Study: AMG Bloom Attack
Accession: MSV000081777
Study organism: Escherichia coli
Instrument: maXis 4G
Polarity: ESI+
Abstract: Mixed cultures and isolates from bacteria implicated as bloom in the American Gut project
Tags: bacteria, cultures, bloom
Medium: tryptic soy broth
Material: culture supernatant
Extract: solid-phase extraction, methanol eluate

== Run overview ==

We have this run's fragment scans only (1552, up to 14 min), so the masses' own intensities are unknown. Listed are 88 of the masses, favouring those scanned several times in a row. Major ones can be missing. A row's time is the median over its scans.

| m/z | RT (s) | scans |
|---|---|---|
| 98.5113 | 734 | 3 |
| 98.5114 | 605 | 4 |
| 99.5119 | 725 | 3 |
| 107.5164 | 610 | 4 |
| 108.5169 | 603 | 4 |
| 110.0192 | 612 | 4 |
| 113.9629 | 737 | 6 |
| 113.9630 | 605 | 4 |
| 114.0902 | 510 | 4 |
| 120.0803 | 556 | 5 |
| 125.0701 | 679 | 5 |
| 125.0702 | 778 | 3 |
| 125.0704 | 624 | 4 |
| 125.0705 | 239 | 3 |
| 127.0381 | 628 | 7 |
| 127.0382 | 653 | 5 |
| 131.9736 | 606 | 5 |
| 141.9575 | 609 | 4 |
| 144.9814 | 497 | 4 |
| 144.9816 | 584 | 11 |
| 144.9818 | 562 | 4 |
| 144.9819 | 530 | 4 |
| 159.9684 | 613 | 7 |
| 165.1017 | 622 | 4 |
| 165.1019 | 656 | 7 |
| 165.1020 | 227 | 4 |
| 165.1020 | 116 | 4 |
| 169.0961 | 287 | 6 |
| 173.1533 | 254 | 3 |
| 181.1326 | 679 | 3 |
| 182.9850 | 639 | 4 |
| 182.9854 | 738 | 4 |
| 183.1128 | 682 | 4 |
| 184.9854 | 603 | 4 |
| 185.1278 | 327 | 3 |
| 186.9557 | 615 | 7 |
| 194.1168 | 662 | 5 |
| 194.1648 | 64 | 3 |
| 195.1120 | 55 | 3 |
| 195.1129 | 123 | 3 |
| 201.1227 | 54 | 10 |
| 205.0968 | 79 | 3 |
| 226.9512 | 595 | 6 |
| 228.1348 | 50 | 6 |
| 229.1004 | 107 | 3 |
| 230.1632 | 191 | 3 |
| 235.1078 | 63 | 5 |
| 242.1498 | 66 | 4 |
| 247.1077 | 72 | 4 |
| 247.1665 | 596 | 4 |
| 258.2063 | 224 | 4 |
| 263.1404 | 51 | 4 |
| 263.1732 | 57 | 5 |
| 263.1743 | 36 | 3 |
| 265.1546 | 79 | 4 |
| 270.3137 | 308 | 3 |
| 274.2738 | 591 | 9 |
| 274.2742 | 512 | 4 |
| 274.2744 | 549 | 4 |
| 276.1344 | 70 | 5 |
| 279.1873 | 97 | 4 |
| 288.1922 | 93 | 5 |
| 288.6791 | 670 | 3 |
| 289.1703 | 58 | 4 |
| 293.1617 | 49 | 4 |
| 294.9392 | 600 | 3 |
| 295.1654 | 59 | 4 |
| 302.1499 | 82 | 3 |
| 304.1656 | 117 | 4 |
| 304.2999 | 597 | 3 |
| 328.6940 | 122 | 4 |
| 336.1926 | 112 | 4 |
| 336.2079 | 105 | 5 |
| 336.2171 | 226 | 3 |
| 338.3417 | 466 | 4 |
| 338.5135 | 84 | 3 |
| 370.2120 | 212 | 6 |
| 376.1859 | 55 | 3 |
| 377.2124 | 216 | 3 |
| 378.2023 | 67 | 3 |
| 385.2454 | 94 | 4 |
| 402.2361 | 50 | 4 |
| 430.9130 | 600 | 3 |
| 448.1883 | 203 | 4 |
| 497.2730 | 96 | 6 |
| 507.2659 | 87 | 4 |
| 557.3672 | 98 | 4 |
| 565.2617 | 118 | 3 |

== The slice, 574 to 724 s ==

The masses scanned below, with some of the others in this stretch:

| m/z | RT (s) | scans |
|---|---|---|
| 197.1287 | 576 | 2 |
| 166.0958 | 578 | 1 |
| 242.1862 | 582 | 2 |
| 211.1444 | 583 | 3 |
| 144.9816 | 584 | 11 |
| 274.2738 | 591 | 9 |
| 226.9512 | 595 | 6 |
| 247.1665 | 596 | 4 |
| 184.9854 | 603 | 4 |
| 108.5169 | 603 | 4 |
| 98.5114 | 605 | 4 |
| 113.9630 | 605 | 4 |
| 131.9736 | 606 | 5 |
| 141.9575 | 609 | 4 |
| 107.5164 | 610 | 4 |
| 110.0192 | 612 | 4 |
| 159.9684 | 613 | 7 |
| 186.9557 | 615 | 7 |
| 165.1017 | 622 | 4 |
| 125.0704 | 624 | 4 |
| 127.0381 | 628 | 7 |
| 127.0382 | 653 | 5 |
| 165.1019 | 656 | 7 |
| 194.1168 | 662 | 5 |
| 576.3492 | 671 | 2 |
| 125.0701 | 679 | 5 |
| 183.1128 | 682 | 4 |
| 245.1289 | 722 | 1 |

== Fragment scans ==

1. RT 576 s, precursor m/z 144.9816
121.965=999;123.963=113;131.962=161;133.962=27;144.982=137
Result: Likely inorganic or metal-containing ion.

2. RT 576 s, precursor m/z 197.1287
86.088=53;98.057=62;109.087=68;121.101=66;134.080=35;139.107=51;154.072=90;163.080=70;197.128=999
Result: The ion is C10H17N2O2+. A better scan would help confirm this.

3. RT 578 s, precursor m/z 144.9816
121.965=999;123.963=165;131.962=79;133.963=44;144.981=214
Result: Likely inorganic or metal-containing ion.

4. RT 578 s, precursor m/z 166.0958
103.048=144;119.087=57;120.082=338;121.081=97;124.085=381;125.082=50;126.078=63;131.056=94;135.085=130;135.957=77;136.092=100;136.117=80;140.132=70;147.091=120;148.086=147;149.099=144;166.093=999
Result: Losses from the precursor: H2O to 148.086, C2H2O to 124.085. By mass alone: 148.086 C8H10N3+.

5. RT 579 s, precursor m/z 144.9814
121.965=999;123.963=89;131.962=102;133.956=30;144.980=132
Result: Likely inorganic or metal-containing ion.

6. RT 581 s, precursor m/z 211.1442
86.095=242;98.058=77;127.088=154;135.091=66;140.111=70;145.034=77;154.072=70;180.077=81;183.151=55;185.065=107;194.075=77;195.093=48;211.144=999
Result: Ion C11H19N2O2+, likely [M+H]+ of C11H18N2O2; structure open.

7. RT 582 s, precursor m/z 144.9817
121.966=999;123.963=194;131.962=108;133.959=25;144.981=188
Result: Likely inorganic or metal-containing ion.

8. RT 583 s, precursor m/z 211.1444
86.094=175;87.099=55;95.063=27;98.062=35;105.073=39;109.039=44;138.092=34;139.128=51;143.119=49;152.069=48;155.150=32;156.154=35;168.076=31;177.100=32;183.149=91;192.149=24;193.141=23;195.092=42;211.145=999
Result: The ion is C11H19N2O2+. A better scan would help confirm this.

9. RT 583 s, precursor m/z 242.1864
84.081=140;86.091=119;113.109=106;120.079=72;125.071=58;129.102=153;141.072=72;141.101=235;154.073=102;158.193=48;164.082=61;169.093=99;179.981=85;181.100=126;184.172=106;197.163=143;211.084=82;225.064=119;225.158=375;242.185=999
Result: Ion C12H24N3O2+, likely [M+H]+ of C12H23N3O2; structure open.
Chance of each structure: 3-(4-aminobutyl)-6-(2-methylpropyl)piperazine-2,5-dione, CC(C)CC1NC(=O)C(CCCCN)NC1=O as [M+H]+: 0.35; H-Lys-Leu-OH, CC(C)CC(NC(=O)C(N)CCCCN)C(=O)O as [M+H-H2O]+: 0.05; Lysyl-Isoleucine, CCC(C)C(NC(=O)C(N)CCCCN)C(=O)O as [M+H-H2O]+: 0.04; 3-(4-aminobutyl)-6-[(2S)-butan-2-yl]piperazine-2,5-dione, CCC(C)C1NC(=O)C(CCCCN)NC1=O as [M+H]+ (in silico): 0.03; 2-[(3S)-3-amino-2-oxoazepan-1-yl]-N-butylacetamide, CCCCNC(=O)CN1CCCCC(N)C1=O as [M+H]+: 0.03; other: 0.50
Peak formulas, by exact mass: m/z 84.081 C5H10N+; m/z 125.071 C6H9N2O+; m/z 129.102 C6H13N2O+; m/z 141.101 C7H13N2O+; m/z 154.073 C7H10N2O2+•; m/z 197.163 C11H21N2O+; m/z 225.158 C12H21N2O2+; m/z 242.185 C12H24N3O2+ (precursor)

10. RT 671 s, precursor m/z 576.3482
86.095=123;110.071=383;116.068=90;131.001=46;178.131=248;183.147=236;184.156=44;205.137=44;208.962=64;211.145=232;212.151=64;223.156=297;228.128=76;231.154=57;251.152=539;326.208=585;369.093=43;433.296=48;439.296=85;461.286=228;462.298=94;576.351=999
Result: Ion C28H46N7O6+, likely [M+H]+ of C28H45N7O6; structure open. Likely class: Polypeptides.
Chance of each structure for C28H45N7O6 [M+H]+: CC(C)CC(NC(=O)C1CCCN1C(=O)C(CC(C)C)NC(=O)C(N)Cc1cnc[nH]1)C(=O)N1CCCC1C(=O)O: 0.13; CCC(C)C(NC(=O)C1CCCN1C(=O)C(NC(=O)C(N)Cc1cnc[nH]1)C(C)CC)C(=O)N1CCCC1C(=O)O (in silico): 0.04; CCC(C)C(NC(=O)C(N)Cc1cnc[nH]1)C(=O)N1CCCC1C(=O)NC(CC(C)C)C(=O)N1CCCC1C(=O)O (in silico): 0.03; other: 0.80
Peak formulas, by exact mass: m/z 86.095 C5H12N+; m/z 110.071 C5H8N3+; m/z 211.145 C11H19N2O2+; m/z 251.152 C17H19N2+; m/z 462.298 C26H36N7O+; m/z 576.351 C28H46N7O6+ (precursor)

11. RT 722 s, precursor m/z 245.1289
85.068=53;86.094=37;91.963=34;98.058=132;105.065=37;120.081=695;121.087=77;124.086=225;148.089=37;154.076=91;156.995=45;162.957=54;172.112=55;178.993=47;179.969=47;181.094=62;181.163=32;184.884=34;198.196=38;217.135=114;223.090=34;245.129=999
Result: Ion C14H17N2O2+, likely [M+H]+ of C14H16N2O2; structure open. Likely class: Carboxylic acids and derivatives.
Chance of each structure for C14H16N2O2 [M+H]+: cyclo(L-Phe-D-Pro), O=C1NC(Cc2ccccc2)C(=O)N2CCCC12: 0.10; other: 0.90
Peak formulas, by exact mass: m/z 105.065 C3H9N2O2+; m/z 120.081 C8H10N+; m/z 121.087 C8H11N+•; m/z 172.112 C12H14N+; m/z 245.129 C14H17N2O2+ (precursor)

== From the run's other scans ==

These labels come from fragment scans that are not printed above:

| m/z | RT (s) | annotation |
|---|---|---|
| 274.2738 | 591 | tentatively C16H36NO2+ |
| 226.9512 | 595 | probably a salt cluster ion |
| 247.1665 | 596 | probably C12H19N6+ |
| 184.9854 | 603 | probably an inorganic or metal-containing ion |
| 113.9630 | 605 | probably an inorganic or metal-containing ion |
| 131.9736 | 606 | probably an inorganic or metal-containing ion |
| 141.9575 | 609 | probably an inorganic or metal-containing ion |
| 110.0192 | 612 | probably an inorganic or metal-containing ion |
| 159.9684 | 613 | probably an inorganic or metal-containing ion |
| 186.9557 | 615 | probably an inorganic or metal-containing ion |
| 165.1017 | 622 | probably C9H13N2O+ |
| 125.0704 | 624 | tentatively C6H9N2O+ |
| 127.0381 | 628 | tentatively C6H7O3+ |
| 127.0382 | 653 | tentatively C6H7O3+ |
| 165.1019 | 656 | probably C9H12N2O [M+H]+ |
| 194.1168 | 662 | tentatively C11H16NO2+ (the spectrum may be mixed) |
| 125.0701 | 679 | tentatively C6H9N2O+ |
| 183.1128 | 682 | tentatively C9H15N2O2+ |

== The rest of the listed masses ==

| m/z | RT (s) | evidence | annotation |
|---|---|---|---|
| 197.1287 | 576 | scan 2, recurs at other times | probably C10H17N2O2+ (perhaps background, or a peak's tail) |
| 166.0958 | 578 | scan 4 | no label |
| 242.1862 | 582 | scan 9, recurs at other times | probably C12H23N3O2 [M+H]+ (perhaps background, or a peak's tail) |
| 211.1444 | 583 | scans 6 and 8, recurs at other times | probably C11H18N2O2 [M+H]+ (perhaps background, or a peak's tail) |
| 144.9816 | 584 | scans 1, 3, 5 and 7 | probably an inorganic or metal-containing ion |
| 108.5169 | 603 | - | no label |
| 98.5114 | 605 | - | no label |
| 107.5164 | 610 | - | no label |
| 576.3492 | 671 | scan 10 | probably C28H45N7O6 [M+H]+ |
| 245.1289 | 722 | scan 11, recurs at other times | probably C14H16N2O2 [M+H]+ (perhaps background, or a peak's tail) |